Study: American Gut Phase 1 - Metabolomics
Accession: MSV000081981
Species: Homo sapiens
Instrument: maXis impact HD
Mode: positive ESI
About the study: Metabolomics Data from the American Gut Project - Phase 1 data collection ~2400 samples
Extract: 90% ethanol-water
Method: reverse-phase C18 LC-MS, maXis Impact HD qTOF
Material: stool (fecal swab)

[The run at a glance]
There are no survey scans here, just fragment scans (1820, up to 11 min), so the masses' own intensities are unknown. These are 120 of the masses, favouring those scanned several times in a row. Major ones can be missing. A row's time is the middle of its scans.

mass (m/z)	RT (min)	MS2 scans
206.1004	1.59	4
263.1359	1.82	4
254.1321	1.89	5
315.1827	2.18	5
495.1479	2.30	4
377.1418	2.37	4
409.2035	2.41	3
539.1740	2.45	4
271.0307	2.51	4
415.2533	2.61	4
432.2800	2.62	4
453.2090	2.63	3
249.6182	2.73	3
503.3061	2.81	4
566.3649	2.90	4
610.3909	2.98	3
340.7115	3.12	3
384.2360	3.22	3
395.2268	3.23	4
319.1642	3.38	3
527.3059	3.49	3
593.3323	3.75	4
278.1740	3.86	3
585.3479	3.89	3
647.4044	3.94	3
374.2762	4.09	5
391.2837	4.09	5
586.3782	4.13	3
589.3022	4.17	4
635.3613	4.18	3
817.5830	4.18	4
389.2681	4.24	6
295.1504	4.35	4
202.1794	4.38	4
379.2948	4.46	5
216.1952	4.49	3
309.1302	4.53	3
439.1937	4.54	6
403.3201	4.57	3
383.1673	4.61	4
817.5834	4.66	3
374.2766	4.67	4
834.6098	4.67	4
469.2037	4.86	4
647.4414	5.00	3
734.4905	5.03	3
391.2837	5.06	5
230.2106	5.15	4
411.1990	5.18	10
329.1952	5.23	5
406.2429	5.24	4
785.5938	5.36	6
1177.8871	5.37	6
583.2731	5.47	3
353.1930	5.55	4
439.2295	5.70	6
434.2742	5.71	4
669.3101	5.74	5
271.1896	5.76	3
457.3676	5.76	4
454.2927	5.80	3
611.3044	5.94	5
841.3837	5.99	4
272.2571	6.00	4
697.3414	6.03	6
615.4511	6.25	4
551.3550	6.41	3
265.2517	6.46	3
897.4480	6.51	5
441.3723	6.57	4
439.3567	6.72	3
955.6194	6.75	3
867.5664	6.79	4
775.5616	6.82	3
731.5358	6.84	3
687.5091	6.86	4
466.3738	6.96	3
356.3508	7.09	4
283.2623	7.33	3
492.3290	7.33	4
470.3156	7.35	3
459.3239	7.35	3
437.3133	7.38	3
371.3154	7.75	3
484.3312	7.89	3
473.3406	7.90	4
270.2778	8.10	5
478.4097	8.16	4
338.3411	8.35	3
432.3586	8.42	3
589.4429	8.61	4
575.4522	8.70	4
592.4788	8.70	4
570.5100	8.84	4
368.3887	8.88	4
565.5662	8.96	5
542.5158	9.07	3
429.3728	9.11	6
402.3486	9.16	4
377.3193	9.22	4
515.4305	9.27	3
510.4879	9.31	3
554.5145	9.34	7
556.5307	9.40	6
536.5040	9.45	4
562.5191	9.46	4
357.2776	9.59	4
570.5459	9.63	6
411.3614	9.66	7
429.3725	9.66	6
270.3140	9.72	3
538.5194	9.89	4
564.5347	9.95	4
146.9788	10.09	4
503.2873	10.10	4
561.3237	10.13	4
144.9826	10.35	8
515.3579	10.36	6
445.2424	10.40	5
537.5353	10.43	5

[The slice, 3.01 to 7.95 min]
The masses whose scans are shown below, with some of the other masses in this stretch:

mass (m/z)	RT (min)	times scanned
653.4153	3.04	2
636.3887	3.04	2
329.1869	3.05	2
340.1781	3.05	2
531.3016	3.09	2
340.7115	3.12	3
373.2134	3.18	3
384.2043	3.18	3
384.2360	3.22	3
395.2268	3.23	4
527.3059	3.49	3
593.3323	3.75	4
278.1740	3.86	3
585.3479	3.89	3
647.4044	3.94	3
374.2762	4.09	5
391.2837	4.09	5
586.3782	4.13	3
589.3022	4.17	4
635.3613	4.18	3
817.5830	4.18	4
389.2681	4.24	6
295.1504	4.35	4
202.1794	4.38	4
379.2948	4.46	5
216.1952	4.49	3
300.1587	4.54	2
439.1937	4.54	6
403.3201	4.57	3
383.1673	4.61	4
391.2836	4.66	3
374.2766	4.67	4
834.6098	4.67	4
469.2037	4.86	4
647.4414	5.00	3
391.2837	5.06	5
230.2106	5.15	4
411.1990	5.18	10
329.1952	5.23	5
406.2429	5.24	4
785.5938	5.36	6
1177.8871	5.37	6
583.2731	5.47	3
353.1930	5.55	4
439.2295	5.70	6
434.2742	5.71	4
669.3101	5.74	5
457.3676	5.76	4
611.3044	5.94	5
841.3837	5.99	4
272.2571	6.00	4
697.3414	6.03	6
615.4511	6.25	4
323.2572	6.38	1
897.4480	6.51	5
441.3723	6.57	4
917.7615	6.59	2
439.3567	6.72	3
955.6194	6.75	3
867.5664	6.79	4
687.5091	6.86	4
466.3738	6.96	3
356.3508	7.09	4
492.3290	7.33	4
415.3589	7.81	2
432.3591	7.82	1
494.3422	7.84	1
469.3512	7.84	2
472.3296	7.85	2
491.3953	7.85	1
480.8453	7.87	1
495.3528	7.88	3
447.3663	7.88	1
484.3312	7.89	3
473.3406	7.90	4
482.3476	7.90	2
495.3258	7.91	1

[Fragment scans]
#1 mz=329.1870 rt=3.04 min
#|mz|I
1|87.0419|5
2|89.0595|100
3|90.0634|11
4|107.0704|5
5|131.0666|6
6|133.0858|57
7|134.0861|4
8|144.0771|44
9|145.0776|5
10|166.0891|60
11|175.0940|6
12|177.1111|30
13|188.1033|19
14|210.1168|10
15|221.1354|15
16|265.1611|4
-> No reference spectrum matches. Formula candidates: C17H30O4P+, score 0.12. Low-mass fragments fit 89.0595 C4H9O2+. Often a marker: 89.0595 (polyethylene glycol unit); isomers are possible.

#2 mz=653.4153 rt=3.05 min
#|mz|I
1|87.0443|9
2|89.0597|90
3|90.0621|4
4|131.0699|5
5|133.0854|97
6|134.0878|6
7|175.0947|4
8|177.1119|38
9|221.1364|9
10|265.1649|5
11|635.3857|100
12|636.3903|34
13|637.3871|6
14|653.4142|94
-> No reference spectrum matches. Formula candidates: C31H61N2O12+, score 0.10. Low-mass fragments fit 89.0597 C4H9O2+, 87.0443 C4H7O2+. Often a marker: 89.0597 (polyethylene glycol unit); isomers are possible.

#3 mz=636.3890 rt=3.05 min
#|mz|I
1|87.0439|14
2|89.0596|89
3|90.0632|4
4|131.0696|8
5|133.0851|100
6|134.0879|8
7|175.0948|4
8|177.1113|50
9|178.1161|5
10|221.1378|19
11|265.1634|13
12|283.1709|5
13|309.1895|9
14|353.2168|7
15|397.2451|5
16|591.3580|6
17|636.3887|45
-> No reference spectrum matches. No confident formula. Low-mass fragments fit 89.0596 C4H9O2+, 87.0439 C4H7O2+. Often a marker: 89.0596 (polyethylene glycol unit); isomers are possible.

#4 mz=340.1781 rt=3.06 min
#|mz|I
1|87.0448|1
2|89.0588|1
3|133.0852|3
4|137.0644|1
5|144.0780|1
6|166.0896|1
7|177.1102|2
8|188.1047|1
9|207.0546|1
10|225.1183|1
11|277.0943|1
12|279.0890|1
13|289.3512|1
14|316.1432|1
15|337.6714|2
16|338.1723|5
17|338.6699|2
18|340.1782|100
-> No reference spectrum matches. No confident formula. Low-mass fragments fit 89.0588 C4H9O2+, 87.0448 C4H7O2+. Often a marker: 89.0588 (polyethylene glycol unit); isomers are possible.

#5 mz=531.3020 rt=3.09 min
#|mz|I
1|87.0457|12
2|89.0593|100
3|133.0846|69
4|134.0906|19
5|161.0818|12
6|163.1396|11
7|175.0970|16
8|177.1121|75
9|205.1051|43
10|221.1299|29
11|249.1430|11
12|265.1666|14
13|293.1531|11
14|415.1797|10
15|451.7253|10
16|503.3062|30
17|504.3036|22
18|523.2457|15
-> Best ion formula, uncertain: C23H47O13+. Confidence 0.84.
Annotated peaks:
- 503.3062 C22H47O12+ (CO lost)
- 415.1797 C16H31O12+
- 221.1299 C17H17+
- 205.1051 C9H17O5+
- 177.1121 C8H17O4+
- 175.0970 C8H15O4+
- 133.0846 C6H13O3+
- 89.0593 C4H9O2+
Candidates for C23H46O13 [M+H]+, with the chance of each:
- O=C(O)CCOCCOCCOCCOCCOCCOCCOCCOCCOCCOCCO (21%)
- COC(=O)COCCOCCOCCOCCOCCOCCOCCOCCOCCOCCO (7%)
- CC(OCCOCCOCCOCCOCCOCCOCCOCCOCCOCCO)C(=O)O (5%)
- other (67%)

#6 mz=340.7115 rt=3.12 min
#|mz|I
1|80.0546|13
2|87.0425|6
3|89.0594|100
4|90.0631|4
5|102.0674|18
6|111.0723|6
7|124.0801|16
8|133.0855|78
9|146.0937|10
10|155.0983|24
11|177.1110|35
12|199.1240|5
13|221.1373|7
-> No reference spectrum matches. No confident formula. Low-mass fragments fit 89.0594 C4H9O2+, 87.0425 C4H7O2+. Often a marker: 89.0594 (polyethylene glycol unit); isomers are possible.

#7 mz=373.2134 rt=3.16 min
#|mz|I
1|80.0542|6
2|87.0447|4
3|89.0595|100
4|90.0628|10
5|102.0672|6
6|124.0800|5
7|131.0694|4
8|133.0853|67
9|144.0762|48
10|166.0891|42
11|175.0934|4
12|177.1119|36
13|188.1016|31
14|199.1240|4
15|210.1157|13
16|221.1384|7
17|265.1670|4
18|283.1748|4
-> Probably not a sample metabolite as such: magnesium adduct ion, MgC11H33N4O8+. Confidence 0.58.

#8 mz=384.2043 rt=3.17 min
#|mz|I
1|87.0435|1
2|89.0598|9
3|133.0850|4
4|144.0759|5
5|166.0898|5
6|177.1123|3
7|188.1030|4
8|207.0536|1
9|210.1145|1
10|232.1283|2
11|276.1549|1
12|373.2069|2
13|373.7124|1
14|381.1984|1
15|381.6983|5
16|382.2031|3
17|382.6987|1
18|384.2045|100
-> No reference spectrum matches. No confident formula. Low-mass fragments fit 89.0598 C4H9O2+, 87.0435 C4H7O2+. Often a marker: 89.0598 (polyethylene glycol unit); isomers are possible.

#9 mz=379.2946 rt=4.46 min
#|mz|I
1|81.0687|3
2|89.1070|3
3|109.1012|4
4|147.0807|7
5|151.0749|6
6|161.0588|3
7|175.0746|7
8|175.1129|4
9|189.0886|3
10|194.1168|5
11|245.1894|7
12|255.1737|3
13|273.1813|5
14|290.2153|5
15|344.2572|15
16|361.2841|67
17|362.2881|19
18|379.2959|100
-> Best ion formula, uncertain: C22H39N2O3+. Confidence 0.81.
Annotated peaks:
- 379.2959 C22H39N2O3+ (precursor)
- 361.2841 C22H37N2O2+ (H2O lost)
- 344.2572 C22H34NO2+ (H2O + NH3 lost)
- 245.1894 C17H25O+
- 194.1168 C11H16NO2+
- 175.0746 C11H11O2+
- 161.0588 C10H9O2+
- 151.0749 C9H11O2+
- 147.0807 C10H11O+
- 109.1012 C8H13+
- 89.1070 C4H13N2+
- 81.0687 C6H9+

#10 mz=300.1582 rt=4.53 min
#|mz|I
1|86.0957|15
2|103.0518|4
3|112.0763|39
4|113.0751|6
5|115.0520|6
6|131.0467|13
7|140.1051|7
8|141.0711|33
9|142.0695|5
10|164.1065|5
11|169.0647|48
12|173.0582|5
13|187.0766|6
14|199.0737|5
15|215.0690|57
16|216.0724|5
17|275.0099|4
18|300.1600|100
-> Likely formula C18H21NO3 ([M+H]+, ion C18H22NO3+). Confidence 0.91.
Annotated peaks:
- 300.1600 C18H22NO3+ (precursor)
- 215.0690 C13H11O3+ (C5H11N lost)
- 199.0737 C13H11O2+
- 173.0582 C11H9O2+
- 169.0647 C12H9O+
- 164.1065 C10H14NO+
- 112.0763 C6H10NO+
- 86.0957 C5H12N+
Candidates for C18H21NO3 [M+H]+, with the chance of each:
- O=C(c1coc2ccc(O)c(CN3CCCCC3)c12)C1CC1 (7%)
- O=c1oc2c(CN3CCCCC3)c(O)ccc2c2c1CCC2 (4%)
- other (89%)

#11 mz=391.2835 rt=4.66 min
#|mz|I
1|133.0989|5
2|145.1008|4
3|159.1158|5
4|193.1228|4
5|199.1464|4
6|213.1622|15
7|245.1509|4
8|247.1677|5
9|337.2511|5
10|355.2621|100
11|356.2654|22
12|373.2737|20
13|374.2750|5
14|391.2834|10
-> C24H40O5, seen as [M+H-H2O]+. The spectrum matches cholic acid, CC(CCC(=O)O)C1CCC2C3C(O)CC4CC(O)CCC4(C)C3CC(O)C12C (MSI level 2). The isomer CC(CCC(=O)O)C1CCC2(O)C3C(O)CC4CC(O)CCC4(C)C3CCC12C fits about as well. (Steroids and steroid derivatives).
Annotated peaks:
- 391.2834 C24H39O4+ (precursor)
- 373.2737 C24H37O3+ (H2O lost)
- 355.2621 C24H35O2+ (2 H2O lost)
- 337.2511 C24H33O+ (3 H2O lost)
- 247.1677 C16H23O2+
- 245.1509 C16H21O2+
- 213.1622 C16H21+
- 199.1464 C15H19+
- 193.1228 C12H17O2+
- 159.1158 C12H15+
- 145.1008 C11H13+

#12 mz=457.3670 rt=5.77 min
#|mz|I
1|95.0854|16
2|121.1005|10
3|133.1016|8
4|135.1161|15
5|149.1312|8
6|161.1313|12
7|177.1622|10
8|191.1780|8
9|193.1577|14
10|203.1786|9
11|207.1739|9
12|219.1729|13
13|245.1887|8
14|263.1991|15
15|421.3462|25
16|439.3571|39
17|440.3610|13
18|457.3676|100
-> The ion is C30H49O3+. Confidence 1.00.
Annotated peaks:
- 457.3676 C30H49O3+ (precursor)
- 439.3571 C30H47O2+ (H2O lost)
- 421.3462 C30H45O+ (2 H2O lost)
- 263.1991 C17H27O2+
- 245.1887 C17H25O+
- 219.1729 C15H23O+
- 207.1739 C14H23O+
- 203.1786 C15H23+
- 193.1577 C13H21O+
- 191.1780 C14H23+
- 177.1622 C13H21+
- 161.1313 C12H17+
- 149.1312 C11H17+
- 135.1161 C10H15+
- 133.1016 C10H13+
- 121.1005 C9H13+
- 95.0854 C7H11+

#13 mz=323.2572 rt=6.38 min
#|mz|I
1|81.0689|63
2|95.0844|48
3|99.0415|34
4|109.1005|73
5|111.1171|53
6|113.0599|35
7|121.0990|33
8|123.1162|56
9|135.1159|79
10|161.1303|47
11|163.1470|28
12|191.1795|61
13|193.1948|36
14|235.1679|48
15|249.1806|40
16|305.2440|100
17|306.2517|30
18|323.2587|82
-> The ion is C20H35O3+. Confidence 1.00.
Annotated peaks:
- 323.2587 C20H35O3+ (precursor)
- 306.2517 C20H34O2+•
- 305.2440 C20H33O2+ (H2O lost)
- 235.1679 C15H23O2+ (C5H12O lost)
- 193.1948 C14H25+
- 191.1795 C14H23+
- 163.1470 C12H19+
- 135.1159 C10H15+
- 123.1162 C9H15+
- 113.0599 C6H9O2+
- 111.1171 C8H15+
- 109.1005 C8H13+
- 95.0844 C7H11+
- 81.0689 C6H9+

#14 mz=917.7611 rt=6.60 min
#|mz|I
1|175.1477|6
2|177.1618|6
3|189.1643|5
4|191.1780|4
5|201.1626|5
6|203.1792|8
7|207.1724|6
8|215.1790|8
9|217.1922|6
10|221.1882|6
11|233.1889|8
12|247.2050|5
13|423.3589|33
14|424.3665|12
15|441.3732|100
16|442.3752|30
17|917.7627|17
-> The ion is C60H101O6+. Confidence 0.97. Class: Prenol lipids.
Annotated peaks:
- 917.7627 C60H101O6+ (precursor)
- 441.3732 C30H49O2+
- 424.3665 C30H48O+•
- 423.3589 C30H47O+
- 247.2050 C17H27O+
- 233.1889 C16H25O+
- 221.1882 C15H25O+
- 215.1790 C16H23+
- 207.1724 C14H23O+
- 203.1792 C15H23+
- 201.1626 C15H21+
- 191.1780 C14H23+
- 189.1643 C14H21+
- 177.1618 C13H21+
- 175.1477 C13H19+

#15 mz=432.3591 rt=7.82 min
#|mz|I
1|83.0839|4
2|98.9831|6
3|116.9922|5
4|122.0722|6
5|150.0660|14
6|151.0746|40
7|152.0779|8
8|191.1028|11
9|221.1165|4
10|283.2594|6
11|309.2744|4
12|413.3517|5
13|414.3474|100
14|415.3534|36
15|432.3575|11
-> Best ion formula, uncertain: C26H46N3O2+. A better scan would help confirm this. Confidence 0.72.
Annotated peaks:
- 432.3575 C26H46N3O2+ (precursor)
- 414.3474 C26H44N3O+ (H2O lost)
- 151.0746 C9H11O2+
- 150.0660 C7H8N3O+

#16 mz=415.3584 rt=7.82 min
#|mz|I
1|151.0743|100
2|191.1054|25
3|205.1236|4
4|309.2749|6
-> The ion is C28H47O2+. A better scan would help confirm this. Confidence 0.93.
Annotated peaks:
- 191.1054 C12H15O2+
- 151.0743 C9H11O2+
Candidates for C28H46O2 [M+H]+, with the chance of each:
- CC(=CCCC1(C)CCc2cc(O)c(C)c(C)c2O1)CCCC(C)CCCC(C)C (8%)
- dehydro-gamma-tocopherol, Cc1c(O)cc2c(c1C)OC(C)(CCCC(C)CCCC(C)CCCC(C)C)C=C2 (7%)
- CC(=CCCC(C)CCCC1(C)CCc2cc(O)c(C)c(C)c2O1)CCCC(C)C (7%)
- CC(C)=CCCC(C)CCCC(C)CCCC1(C)CCc2cc(O)c(C)c(C)c2O1 (7%)
- CC(=CCCC(C)CCCC1(C)CCc2c(C)c(O)cc(C)c2O1)CCCC(C)C (5%)
- other (66%)

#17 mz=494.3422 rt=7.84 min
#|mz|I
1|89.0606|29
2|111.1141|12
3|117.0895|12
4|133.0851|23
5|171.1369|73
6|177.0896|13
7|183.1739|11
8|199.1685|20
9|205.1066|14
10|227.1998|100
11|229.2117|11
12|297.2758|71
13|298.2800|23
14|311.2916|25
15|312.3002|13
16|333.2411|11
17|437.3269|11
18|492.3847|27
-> Best ion formula, uncertain: C28H48NO6+. A better scan would help confirm this. Confidence 0.71.
Annotated peaks:
- 437.3269 C26H45O5+ (C2H3NO lost)
- 333.2411 C21H33O3+
- 311.2916 C20H39O2+
- 297.2758 C19H37O2+
- 227.1998 C14H27O2+
- 205.1066 C9H17O5+
- 199.1685 C12H23O2+
- 183.1739 C12H23O+
- 177.0896 C11H13O2+
- 171.1369 C10H19O2+
- 117.0895 C6H13O2+

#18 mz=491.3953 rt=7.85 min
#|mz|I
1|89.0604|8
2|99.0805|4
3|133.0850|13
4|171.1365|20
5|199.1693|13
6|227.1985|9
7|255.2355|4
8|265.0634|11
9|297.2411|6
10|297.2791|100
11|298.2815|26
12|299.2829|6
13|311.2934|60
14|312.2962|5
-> Likely formula C27H54O7 ([M+H]+, ion C27H55O7+). A better scan would help confirm this. Confidence 0.88.
Annotated peaks:
- 311.2934 C20H39O2+
- 297.2791 C19H37O2+
- 227.1985 C14H27O2+
- 199.1693 C12H23O2+
- 171.1365 C10H19O2+
- 99.0805 C6H11O+
Candidates for C27H54O7 [M+H]+, with the chance of each:
- CCCCCCCCCCCCCCCCC(=O)OCCOCCOCCOCCOCCO (in silico) (14%)
- other (86%)

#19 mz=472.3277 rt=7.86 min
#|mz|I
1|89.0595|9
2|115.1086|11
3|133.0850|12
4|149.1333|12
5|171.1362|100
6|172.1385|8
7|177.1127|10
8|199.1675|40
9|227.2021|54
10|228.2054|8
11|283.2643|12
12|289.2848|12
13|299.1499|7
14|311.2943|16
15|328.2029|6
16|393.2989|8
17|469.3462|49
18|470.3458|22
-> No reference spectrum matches. No confident formula. Low-mass fragments fit 89.0595 C4H9O2+.

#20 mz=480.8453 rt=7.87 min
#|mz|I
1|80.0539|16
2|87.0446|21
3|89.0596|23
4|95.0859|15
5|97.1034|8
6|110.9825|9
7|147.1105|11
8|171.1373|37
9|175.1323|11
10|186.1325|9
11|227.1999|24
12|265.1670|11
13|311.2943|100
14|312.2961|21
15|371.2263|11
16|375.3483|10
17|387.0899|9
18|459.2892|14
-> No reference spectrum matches. No confident formula. Low-mass fragments fit 95.0859 C7H11+, 89.0596 C4H9O2+, 87.0446 C4H7O2+. Often a marker: 89.0596 (polyethylene glycol unit); isomers are possible.

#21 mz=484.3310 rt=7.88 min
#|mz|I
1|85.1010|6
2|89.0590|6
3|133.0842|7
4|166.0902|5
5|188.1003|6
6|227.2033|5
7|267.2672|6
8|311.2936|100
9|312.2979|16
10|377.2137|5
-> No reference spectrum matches. No confident formula. Low-mass fragments fit 89.0590 C4H9O2+, 85.1010 C6H13+.

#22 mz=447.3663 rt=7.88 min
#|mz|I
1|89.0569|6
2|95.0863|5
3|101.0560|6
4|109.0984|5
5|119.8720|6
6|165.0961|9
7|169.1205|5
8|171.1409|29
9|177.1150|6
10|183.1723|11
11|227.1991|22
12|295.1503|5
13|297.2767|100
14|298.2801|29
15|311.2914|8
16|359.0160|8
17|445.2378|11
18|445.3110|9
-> Best ion formula, uncertain: C25H51O6+. Confidence 0.57.
Annotated peaks:
- 311.2914 C20H39O2+
- 297.2767 C19H37O2+
- 227.1991 C14H27O2+
- 183.1723 C12H23O+
- 169.1205 C10H17O2+
- 95.0863 C7H11+
Candidates for C25H50O6 [M+H]+, with the chance of each:
- CCCCCCCCCCCC(=O)OCCOCCOCCOCCOCC(C)CC (5%)
- 2-[2-[2-(2-pentoxyethoxy)ethoxy]ethoxy]ethyl dodecanoate, CCCCCCCCCCCC(=O)OCCOCCOCCOCCOCCCCC (3%)
- hexyl 4-[2-[2-(2-nonoxyethoxy)ethoxy]ethoxy]butanoate, CCCCCCCCCOCCOCCOCCOCCCC(=O)OCCCCCC (3%)
- CCCCCOCCOCCOCCOCCCC(=O)OCCCCCCCC(C)C (3%)
- other (86%)

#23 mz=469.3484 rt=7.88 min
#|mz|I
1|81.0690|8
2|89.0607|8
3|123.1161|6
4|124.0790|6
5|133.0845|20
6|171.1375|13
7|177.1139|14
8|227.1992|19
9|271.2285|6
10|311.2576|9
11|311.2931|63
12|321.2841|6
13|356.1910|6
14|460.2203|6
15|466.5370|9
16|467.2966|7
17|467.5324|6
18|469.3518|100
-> Best ion formula, uncertain: C27H49O6+. A better scan would help confirm this. Confidence 0.54.
Annotated peaks:
- 469.3518 C27H49O6+ (precursor)
- 311.2931 C20H39O2+
- 311.2576 C19H35O3+
- 227.1992 C14H27O2+
- 171.1375 C10H19O2+
- 123.1161 C9H15+
- 81.0690 C6H9+

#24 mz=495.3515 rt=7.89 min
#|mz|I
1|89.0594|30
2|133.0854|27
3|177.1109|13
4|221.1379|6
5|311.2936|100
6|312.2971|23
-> Best ion formula, uncertain: C24H52N2O6P+. A better scan would help confirm this. Confidence 0.73.
Annotated peaks:
- 311.2936 C20H39O2+

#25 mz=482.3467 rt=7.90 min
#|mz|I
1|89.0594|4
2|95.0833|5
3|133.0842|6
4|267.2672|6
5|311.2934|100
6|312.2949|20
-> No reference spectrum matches. Formula candidates: C27H48NO6+, score 0.54. Under C27H48NO6+: fragment formulas: 311.2934 C20H39O2+, 267.2672 C18H35O+.

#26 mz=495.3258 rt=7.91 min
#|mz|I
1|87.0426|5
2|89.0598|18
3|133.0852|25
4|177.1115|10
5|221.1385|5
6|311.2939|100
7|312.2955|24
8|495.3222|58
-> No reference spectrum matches. No confident formula. Low-mass fragments fit 89.0598 C4H9O2+, 87.0426 C4H7O2+. Often a marker: 89.0598 (polyethylene glycol unit); isomers are possible.

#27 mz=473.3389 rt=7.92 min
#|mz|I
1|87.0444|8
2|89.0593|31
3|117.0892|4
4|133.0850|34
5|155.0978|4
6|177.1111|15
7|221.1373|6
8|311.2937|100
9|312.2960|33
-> Tentatively Phylloquinone, CC(=CCC1=C(C)C(=O)c2ccccc2C1=O)CCCC(C)CCCC(C)CCCC(C)C or a related isomer (C31H46O2, [M+Na]+). A better scan would help confirm this. Confidence 0.53.
Annotated peaks:
- 311.2937 C20H39O2+
- 87.0444 C4H7O2+

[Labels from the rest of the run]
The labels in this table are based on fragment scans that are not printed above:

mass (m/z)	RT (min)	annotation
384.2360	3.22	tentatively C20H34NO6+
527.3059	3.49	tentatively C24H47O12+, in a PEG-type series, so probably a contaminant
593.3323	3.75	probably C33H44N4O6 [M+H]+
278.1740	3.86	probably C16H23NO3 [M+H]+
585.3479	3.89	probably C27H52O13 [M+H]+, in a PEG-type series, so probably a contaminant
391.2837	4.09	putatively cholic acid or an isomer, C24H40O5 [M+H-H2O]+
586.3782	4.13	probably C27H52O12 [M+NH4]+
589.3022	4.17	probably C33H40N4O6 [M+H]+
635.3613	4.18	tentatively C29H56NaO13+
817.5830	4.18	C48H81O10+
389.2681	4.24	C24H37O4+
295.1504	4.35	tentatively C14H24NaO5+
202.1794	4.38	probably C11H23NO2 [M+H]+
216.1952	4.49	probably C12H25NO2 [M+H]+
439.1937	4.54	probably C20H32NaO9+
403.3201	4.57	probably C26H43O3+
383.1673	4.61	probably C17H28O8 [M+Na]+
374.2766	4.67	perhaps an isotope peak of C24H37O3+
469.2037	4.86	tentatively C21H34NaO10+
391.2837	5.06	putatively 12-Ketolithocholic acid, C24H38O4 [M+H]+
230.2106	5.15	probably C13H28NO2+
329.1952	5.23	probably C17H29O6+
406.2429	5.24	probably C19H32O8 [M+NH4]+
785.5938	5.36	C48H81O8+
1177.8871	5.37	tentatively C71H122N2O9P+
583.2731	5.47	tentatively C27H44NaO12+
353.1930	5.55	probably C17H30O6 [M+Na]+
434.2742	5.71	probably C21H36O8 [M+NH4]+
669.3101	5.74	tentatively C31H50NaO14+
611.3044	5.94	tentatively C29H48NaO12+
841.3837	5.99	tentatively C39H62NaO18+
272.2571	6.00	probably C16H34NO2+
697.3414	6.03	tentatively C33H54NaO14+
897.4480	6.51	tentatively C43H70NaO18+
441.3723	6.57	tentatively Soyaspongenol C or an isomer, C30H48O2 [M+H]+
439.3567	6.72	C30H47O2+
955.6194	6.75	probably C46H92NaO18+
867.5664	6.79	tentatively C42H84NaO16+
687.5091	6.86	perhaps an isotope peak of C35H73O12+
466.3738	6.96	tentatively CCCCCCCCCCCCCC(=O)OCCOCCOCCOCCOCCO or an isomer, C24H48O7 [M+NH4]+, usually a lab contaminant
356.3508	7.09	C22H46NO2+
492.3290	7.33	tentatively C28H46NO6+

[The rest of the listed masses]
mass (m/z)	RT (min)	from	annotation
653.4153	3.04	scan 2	not assigned
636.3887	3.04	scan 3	not assigned
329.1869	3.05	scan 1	not assigned
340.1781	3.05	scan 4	not assigned
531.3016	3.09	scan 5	tentatively C23H47O13+, in a PEG-type series, so probably a contaminant
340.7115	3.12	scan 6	not assigned
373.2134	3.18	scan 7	probably a magnesium adduct ion
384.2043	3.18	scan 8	not assigned
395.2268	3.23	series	probably an ethoxylated polymer, in a series with steps of C2H4O
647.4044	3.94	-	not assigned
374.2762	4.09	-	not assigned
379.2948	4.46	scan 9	tentatively C22H39N2O3+
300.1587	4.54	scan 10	probably C18H21NO3 [M+H]+
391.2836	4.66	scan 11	putatively cholic acid or an isomer, C24H40O5 [M+H-H2O]+
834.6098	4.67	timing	probably [2M+NH4]+ of the molecule that gives 391.2836 (putatively cholic acid or an isomer)
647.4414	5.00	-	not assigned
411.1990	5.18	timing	probably [M+Na]+ of the molecule that gives 406.2429 (C19H32O8)
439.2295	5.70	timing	probably [M+Na]+ of the molecule that gives 434.2742 (C21H36O8)
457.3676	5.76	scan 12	C30H49O3+
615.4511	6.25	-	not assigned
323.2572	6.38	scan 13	C20H35O3+
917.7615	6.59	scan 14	C60H101O6+
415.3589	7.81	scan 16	probably C28H47O2+
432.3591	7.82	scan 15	tentatively C26H46N3O2+
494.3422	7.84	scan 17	tentatively C28H48NO6+
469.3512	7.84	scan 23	tentatively C27H49O6+
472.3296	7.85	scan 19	not assigned
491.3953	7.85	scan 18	probably C27H54O7 [M+H]+
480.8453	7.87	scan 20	not assigned
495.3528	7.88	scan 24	tentatively C24H52N2O6P+
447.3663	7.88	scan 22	tentatively C25H51O6+
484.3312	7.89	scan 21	not assigned
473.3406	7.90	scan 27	tentatively Phylloquinone or an isomer, C31H46O2 [M+Na]+
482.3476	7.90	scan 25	not assigned
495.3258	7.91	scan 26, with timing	probably [M+2Na-H]+ of the molecule that gives 473.3406 (tentatively Phylloquinone or an isomer)

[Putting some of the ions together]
- At 4.66 min, 2 masses probably come from one molecule, putatively cholic acid or an isomer (C24H40O5): 391.2836 [M+H-H2O]+ and 834.6098 [2M+NH4]+.
- At 5.24 min, 2 masses probably come from one molecule, C19H32O8: 406.2429 [M+NH4]+ and 411.1990 [M+Na]+.
- At 5.71 min, 2 masses probably come from one molecule, C21H36O8: 434.2742 [M+NH4]+ and 439.2295 [M+Na]+.
- At 7.90 min, 2 masses probably come from one molecule, tentatively Phylloquinone or an isomer (C31H46O2): 473.3406 [M+Na]+ and 495.3258 [M+2Na-H]+.